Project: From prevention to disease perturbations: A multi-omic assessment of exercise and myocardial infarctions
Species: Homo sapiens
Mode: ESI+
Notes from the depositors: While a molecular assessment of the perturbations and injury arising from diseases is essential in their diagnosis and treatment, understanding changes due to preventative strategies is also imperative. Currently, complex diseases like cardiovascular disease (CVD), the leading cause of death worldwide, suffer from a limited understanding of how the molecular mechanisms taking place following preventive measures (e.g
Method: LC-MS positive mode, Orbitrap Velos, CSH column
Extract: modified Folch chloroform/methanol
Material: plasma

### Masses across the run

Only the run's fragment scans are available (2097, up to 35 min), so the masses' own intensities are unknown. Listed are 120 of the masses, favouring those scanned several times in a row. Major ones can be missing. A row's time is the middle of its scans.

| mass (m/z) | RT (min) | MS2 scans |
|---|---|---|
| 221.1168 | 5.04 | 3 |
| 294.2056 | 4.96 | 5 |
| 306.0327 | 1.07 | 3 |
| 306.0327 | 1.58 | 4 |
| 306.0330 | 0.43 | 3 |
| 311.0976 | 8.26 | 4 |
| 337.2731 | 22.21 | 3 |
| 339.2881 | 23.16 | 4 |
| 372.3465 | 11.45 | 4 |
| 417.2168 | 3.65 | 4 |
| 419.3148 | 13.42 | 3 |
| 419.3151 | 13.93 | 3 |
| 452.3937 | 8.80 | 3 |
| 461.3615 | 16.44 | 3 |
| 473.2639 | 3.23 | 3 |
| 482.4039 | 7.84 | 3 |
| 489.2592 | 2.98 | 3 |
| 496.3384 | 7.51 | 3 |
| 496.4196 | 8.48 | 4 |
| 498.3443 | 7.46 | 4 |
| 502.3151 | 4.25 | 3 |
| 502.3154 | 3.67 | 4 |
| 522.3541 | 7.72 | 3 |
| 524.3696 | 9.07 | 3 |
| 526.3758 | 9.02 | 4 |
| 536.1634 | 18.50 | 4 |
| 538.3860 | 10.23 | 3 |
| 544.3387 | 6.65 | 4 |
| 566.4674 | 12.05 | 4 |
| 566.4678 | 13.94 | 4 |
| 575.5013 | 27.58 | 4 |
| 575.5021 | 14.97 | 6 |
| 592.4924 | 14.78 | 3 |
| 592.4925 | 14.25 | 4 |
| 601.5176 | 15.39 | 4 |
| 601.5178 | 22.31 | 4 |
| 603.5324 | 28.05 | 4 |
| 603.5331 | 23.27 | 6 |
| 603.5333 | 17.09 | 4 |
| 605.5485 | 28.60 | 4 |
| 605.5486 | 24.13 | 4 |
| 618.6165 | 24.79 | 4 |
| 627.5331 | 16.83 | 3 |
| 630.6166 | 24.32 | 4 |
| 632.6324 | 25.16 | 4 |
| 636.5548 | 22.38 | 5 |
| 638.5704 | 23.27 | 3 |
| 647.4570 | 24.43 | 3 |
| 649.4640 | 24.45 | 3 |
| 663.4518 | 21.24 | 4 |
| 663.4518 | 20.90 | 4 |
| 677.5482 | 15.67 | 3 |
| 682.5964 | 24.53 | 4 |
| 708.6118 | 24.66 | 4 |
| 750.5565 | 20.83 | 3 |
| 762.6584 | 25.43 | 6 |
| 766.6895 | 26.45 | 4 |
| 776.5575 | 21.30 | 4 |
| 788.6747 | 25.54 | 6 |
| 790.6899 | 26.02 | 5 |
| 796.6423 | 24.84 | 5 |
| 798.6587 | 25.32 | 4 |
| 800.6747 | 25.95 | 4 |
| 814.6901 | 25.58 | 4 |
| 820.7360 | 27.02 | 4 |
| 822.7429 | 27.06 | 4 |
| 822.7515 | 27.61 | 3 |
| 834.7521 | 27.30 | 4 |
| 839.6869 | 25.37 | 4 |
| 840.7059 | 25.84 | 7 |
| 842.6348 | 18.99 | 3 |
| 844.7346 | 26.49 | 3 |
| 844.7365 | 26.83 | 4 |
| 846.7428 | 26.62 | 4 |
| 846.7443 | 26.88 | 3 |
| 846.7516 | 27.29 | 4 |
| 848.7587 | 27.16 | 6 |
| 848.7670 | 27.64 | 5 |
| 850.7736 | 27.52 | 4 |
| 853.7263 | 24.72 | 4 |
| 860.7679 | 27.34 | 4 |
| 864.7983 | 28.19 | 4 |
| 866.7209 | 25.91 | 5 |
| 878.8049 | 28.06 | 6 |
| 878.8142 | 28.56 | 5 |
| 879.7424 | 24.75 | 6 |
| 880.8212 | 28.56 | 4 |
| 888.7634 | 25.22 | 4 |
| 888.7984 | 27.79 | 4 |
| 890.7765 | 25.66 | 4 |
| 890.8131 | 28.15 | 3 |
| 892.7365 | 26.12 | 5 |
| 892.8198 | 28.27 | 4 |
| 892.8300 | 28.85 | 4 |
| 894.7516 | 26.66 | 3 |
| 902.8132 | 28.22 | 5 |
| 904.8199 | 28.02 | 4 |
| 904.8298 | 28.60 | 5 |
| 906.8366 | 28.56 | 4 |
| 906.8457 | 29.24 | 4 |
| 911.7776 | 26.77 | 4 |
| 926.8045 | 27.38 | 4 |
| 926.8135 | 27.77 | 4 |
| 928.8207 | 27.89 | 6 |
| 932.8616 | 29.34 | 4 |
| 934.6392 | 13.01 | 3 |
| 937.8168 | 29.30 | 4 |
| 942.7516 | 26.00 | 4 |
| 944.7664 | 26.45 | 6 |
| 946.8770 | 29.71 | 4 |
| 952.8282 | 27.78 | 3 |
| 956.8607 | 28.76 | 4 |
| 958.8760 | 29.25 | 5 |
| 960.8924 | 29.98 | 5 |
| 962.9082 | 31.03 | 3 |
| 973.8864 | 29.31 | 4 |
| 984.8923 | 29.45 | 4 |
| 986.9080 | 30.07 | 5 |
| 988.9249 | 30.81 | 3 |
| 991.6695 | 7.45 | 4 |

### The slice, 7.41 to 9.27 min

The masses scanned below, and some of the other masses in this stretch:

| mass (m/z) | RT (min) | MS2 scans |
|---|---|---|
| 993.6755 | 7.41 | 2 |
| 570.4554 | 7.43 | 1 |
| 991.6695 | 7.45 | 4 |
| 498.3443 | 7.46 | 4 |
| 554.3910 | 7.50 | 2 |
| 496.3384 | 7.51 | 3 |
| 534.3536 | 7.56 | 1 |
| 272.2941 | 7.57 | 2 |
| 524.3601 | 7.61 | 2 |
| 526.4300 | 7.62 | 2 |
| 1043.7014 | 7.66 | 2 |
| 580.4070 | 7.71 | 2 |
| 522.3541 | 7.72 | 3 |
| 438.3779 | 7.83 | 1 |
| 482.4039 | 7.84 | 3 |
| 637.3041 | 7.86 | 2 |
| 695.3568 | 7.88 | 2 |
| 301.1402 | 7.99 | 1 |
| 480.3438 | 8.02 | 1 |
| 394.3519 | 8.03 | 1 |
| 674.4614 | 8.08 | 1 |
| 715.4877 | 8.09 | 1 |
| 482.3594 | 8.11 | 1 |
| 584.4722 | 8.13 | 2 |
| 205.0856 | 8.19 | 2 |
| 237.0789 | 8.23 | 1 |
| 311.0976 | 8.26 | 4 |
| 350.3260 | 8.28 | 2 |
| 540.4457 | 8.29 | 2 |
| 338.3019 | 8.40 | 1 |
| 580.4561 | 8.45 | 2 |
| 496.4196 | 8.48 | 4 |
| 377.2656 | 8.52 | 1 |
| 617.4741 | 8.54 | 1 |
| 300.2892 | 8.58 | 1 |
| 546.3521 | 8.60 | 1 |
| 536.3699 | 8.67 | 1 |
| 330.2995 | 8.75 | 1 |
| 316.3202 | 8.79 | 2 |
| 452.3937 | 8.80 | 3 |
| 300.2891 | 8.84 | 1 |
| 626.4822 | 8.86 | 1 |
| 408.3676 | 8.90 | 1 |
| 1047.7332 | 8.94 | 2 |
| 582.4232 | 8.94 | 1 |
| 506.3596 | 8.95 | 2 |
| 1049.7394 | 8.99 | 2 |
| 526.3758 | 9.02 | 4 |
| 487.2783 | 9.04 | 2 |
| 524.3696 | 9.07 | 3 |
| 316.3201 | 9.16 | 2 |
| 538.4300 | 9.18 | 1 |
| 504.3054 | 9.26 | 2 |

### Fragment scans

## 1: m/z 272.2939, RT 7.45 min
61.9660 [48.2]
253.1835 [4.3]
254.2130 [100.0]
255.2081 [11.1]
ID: Ion formula probably C17H38NO+. This scan alone may not settle the call. Some main peaks are unassigned, so the spectrum may be mixed.

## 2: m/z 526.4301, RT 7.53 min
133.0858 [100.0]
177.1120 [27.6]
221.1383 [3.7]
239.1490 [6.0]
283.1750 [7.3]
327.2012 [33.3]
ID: C27H60NO8+; most likely C27H56O8 as [M+NH4]+. No structure assigned. Confidence 0.98. Class: Organooxygen compounds.
Fragment ions:
- 239.1490 C10H23O6+
- 283.1750 C12H27O7+
- 327.2012 C14H31O8+
Structure candidates for C27H56O8 [M+NH4]+, most likely first:
- CCCCCCCCCCCCCOCCOCCOCCOCCOCCOCCOCCO, p=0.17
- CCCCCCCCCCCC(C)OCCOCCOCCOCCOCCOCCOCCO (in silico), p=0.09
- other, p=0.74

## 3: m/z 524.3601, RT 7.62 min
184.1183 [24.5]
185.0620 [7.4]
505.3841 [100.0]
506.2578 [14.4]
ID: Ion formula probably C26H53NO7P+. The selected precursor is its M+2 isotope peak.

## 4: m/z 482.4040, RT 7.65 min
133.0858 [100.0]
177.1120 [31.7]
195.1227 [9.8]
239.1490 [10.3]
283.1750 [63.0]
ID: C25H56NO7+; most likely C25H52O7 as [M+NH4]+. No structure assigned. Confidence 0.90. Class: Organooxygen compounds.
Fragment ions:
- 195.1227 C8H19O5+
- 239.1490 C10H23O6+
- 283.1750 C12H27O7+
Structure candidates for C25H52O7 [M+NH4]+, most likely first:
- CCCCCCCCCCCCCOCCOCCOCCOCCOCCOCCO, p=0.24
- CCCCCCCCCCCC(C)OCCOCCOCCOCCOCCOCCO (in silico), p=0.08
- other, p=0.68

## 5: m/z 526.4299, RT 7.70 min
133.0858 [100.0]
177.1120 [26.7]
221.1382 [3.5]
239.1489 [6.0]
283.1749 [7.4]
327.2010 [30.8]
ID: C27H60NO8+; most likely C27H56O8 as [M+NH4]+. No structure assigned. Confidence 0.98. Class: Organooxygen compounds.
Fragment ions:
- 239.1489 C10H23O6+
- 283.1749 C12H27O7+
- 327.2010 C14H31O8+
Structure candidates for C27H56O8 [M+NH4]+, most likely first:
- CCCCCCCCCCCCCOCCOCCOCCOCCOCCOCCOCCO, p=0.17
- CCCCCCCCCCCC(C)OCCOCCOCCOCCOCCOCCOCCO (in silico), p=0.09
- other, p=0.74

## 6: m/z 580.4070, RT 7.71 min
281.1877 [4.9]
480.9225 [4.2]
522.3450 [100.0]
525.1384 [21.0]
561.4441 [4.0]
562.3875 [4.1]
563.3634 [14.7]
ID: Ion formula probably C28H59N3O7P+. This scan alone may not settle the call.

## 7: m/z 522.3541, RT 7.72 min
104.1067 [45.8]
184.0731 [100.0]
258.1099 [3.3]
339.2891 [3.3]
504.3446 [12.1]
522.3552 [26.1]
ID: [M+H]+ of LPC 18:1, C26H52NO7P (rule-based lipid annotation).
Fragment ions:
- 104.1067 C5H14NO+
- 184.0731 C5H15NO4P+
- 504.3446 C26H51NO6P+ (loss of H2O)
- 522.3552 precursor

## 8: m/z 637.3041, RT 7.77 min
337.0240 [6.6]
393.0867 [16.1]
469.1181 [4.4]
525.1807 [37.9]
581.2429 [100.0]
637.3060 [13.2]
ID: Losses from the precursor: C4H8 to 581.2429. Candidate ion formulas, none certain: C29H49O15+ 0.83. If right, neutral C29H48O15, [M+H]+. If C29H49O15+: fragment formulas: 581.2429 C25H41O15+, 525.1807 C21H33O15+, 469.1181 C17H25O15+, 393.0867 C11H21O15+.

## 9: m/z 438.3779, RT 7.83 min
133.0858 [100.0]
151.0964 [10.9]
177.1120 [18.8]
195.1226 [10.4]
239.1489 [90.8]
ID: C23H52NO6+; most likely C23H48O6 as [M+NH4]+. No structure assigned. Confidence 0.92. Class: Organooxygen compounds.
Fragment ions:
- 151.0964 C6H15O4+
- 195.1226 C8H19O5+
- 239.1489 C10H23O6+
Structure candidates for C23H48O6 [M+NH4]+, most likely first:
- 2-[2-[2-[2-(2-tridecoxyethoxy)ethoxy]ethoxy]ethoxy]ethanol, CCCCCCCCCCCCCOCCOCCOCCOCCOCCO, p=0.13
- CCCCCCCCCCCC(C)OCCOCCOCCOCCOCCO (in silico), p=0.12
- other, p=0.75

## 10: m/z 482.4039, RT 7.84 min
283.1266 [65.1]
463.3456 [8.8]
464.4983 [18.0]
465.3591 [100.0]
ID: The ion is C25H56NO7+. This scan alone may not settle the call. Some main peaks are unassigned, so the spectrum may be mixed.

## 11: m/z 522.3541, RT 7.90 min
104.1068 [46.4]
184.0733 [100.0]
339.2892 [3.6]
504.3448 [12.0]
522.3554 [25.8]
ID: [M+H]+ of LPC 18:1, C26H52NO7P (rule-based lipid annotation). Double-bond position and branching are not determined.
Fragment ions:
- 104.1068 C5H14NO+
- 184.0733 C5H15NO4P+
- 504.3448 C26H51NO6P+ (loss of H2O)
- 522.3554 precursor

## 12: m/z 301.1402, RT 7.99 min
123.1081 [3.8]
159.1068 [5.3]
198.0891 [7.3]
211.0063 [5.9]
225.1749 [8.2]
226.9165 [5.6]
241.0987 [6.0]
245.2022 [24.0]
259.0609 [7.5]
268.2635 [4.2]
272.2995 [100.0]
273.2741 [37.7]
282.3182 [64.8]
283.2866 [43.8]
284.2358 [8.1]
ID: Ion formula probably C16H22NaO4+. This ion alone may not settle the call. Some main peaks are unassigned, so the spectrum may be mixed.

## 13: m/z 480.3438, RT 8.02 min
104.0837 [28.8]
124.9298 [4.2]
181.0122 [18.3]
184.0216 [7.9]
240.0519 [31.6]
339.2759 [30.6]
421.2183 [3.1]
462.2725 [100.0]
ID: Ion formula probably C24H51NO6P+. This scan alone may not settle the call.

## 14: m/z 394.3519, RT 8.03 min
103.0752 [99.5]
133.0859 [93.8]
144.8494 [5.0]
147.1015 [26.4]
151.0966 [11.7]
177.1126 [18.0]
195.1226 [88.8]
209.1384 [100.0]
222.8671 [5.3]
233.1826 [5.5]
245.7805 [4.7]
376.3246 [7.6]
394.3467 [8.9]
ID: C21H48NO5+; most likely C21H44O5 as [M+NH4]+. No structure assigned. Confidence 0.89. Class: Organooxygen compounds.
Fragment ions:
- 103.0752 C5H11O2+
- 147.1015 C7H15O3+
- 151.0966 C6H15O4+
- 195.1226 C8H19O5+
- 209.1384 C9H21O5+

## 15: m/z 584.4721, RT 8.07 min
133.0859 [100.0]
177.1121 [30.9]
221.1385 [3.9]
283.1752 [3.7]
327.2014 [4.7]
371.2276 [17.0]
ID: Ion formula probably C30H66NO9+. Confidence 0.66. Class: Organooxygen compounds.
Fragment ions:
- 133.0859 C6H13O3+
- 177.1121 C8H17O4+
- 327.2014 C14H31O8+
- 371.2276 C16H35O9+
Structure candidates for C30H62O9 [M+NH4]+, most likely first:
- CCCCCCCCCCCCCCOCCOCCOCCOCCOCCOCCOCCOCCO, p=0.47
- other, p=0.53

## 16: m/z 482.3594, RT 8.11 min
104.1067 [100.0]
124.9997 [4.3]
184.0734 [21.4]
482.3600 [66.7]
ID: Likely the lipid LPC O-16:0 (C24H52NO6P, [M+H]+). Confidence 0.84.
Fragment ions:
- 104.1067 C5H14NO+
- 124.9997 C2H6O4P+
- 184.0734 C5H15NO4P+
- 482.3600 precursor

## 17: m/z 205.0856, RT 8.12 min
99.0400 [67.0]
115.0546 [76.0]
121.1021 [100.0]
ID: The ion is C12H13O3+. This scan alone may not settle the call.

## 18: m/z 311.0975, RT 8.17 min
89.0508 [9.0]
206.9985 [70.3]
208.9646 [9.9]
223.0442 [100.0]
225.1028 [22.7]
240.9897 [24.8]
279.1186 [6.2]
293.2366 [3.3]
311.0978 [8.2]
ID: Likely siloxane background ion. This scan alone may not settle the call. Confidence 0.93.

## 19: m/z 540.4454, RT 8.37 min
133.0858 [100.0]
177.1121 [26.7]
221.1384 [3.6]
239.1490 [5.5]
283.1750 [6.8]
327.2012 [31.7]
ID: Tentatively CCCCCCCCCCCCCCOCCOCCOCCOCCOCCOCCOCCO or a related isomer (C28H58O8, [M+NH4]+). Confidence 0.51. Class: Organooxygen compounds.
Fragment ions:
- 239.1490 C10H23O6+
- 283.1750 C12H27O7+
- 327.2012 C14H31O8+

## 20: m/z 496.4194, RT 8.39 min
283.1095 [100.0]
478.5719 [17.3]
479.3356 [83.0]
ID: The ion is C26H58NO7+. This scan alone may not settle the call. Some main peaks are unassigned, so the spectrum may be mixed.

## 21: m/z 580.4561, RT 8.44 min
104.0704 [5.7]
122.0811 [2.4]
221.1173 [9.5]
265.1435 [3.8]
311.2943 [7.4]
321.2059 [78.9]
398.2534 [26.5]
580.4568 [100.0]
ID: Precursor ion composition C34H62NO6+; no structure assigned.
Fragment ions:
- 221.1173 C13H17O3+
- 265.1435 C15H21O4+
- 311.2943 C20H39O2+
- 321.2059 C19H29O4+
- 398.2534 C21H36NO6+
- 580.4568 precursor

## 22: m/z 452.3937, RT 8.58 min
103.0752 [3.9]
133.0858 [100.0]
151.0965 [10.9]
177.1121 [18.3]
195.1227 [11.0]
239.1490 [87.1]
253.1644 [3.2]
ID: Tentatively CCCCCCCCCCCCCCOCCOCCOCCOCCOCCO or a related isomer (C24H50O6, [M+NH4]+). Confidence 0.56. Class: Organooxygen compounds.
Fragment ions:
- 151.0965 C6H15O4+
- 195.1227 C8H19O5+
- 239.1490 C10H23O6+

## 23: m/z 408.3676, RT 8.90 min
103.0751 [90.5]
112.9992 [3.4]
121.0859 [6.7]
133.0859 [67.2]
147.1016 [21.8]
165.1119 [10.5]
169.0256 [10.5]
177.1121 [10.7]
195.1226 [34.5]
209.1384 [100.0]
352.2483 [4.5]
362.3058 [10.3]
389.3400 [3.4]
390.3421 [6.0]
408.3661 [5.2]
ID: Small ions: 147.1016 C7H15O3+, 133.0859 C6H13O3+, 121.0859 C5H13O3+, 103.0751 C5H11O2+. Commonly read as 133.0859 (polyethylene glycol unit), though other structures fit.

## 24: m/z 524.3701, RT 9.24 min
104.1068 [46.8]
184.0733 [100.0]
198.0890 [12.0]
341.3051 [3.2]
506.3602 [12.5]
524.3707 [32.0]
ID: Level 3: LPC 18:0 | C26H54NO7P | [M+H]+.
Fragment ions:
- 104.1068 C5H14NO+
- 184.0733 C5H15NO4P+
- 198.0890 C6H17NO4P+
- 506.3602 C26H53NO6P+ (loss of H2O)
- 524.3707 precursor

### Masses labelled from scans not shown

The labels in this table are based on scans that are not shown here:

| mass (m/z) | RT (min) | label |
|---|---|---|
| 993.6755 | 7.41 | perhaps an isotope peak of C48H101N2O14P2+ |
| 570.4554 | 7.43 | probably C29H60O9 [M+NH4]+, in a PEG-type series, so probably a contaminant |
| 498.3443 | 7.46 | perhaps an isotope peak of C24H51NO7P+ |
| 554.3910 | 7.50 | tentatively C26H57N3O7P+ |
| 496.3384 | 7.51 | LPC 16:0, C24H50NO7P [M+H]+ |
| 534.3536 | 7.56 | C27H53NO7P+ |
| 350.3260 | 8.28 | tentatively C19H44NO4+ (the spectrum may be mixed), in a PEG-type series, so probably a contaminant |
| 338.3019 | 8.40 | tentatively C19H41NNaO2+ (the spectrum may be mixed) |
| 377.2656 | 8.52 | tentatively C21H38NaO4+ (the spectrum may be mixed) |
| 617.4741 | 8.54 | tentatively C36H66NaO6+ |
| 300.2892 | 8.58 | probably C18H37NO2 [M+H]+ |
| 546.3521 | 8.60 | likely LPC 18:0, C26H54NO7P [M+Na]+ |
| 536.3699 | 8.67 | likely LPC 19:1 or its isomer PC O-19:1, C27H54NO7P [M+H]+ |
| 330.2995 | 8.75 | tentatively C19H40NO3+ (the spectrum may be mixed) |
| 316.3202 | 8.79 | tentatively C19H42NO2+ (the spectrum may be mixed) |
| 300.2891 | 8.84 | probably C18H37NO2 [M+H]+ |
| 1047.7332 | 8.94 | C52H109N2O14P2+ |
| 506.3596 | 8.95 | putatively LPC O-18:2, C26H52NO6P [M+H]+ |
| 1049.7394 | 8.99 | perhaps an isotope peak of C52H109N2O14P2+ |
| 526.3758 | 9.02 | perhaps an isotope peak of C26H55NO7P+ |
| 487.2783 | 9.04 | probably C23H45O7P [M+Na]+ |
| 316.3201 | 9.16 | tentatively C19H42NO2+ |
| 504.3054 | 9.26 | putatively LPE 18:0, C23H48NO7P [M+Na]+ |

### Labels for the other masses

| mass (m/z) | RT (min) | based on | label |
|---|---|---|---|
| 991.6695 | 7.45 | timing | probably [2M+H]+ of the molecule that gives 496.3384 (LPC 16:0) |
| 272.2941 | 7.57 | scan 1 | tentatively C17H38NO+ (the spectrum may be mixed) |
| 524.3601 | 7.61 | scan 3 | perhaps an isotope peak of C26H53NO7P+ |
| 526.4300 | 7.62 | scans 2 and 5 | probably C27H56O8 [M+NH4]+, in a PEG-type series, so probably a contaminant |
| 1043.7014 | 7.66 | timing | probably [2M+H]+ of the molecule that gives 522.3541 (LPC 18:1) |
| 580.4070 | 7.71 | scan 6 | tentatively C28H59N3O7P+ |
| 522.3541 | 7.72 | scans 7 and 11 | LPC 18:1, C26H52NO7P [M+H]+ |
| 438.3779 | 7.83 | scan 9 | probably C23H48O6 [M+NH4]+, in a PEG-type series, so probably a contaminant |
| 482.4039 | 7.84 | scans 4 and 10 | probably C25H52O7 [M+NH4]+, in a PEG-type series, so probably a contaminant |
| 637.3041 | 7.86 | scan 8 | no label |
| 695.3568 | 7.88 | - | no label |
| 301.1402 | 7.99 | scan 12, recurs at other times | tentatively C16H22NaO4+ (the spectrum may be mixed) (perhaps background, or a peak's tail) |
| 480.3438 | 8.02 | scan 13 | tentatively C24H51NO6P+ |
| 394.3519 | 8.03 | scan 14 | probably C21H44O5 [M+NH4]+, in a PEG-type series, so probably a contaminant |
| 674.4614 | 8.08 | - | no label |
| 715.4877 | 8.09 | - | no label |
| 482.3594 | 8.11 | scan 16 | likely LPC O-16:0, C24H52NO6P [M+H]+ |
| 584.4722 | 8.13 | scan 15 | tentatively C30H66NO9+, in a PEG-type series, so probably a contaminant |
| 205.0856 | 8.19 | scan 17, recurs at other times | probably C12H13O3+ (perhaps background, or a peak's tail) |
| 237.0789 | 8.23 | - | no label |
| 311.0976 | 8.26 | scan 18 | probably a siloxane background ion |
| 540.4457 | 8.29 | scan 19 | tentatively CCCCCCCCCCCCCCOCCOCCOCCOCCOCCOCCOCCO or an isomer, C28H58O8 [M+NH4]+, usually a lab contaminant |
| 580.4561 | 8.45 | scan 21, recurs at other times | C34H62NO6+ (perhaps background, or a peak's tail) |
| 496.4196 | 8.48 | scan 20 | probably C26H58NO7+ (the spectrum may be mixed), in a PEG-type series, so probably a contaminant |
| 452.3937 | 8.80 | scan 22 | tentatively CCCCCCCCCCCCCCOCCOCCOCCOCCOCCO or an isomer, C24H50O6 [M+NH4]+, usually a lab contaminant |
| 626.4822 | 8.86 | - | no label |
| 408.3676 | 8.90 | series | probably a PEG-type polymer or detergent, in a series with steps of C2H4O |
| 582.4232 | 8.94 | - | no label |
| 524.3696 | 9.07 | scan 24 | LPC 18:0, C26H54NO7P [M+H]+ |
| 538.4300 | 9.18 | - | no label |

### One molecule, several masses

- At 7.51 min, 2 masses probably come from one molecule, LPC 16:0 (C24H50NO7P): 496.3384 [M+H]+ and 991.6695 [2M+H]+.
- At 7.72 min, 2 masses probably come from one molecule, LPC 18:1 (C26H52NO7P): 522.3541 [M+H]+ and 1043.7014 [2M+H]+.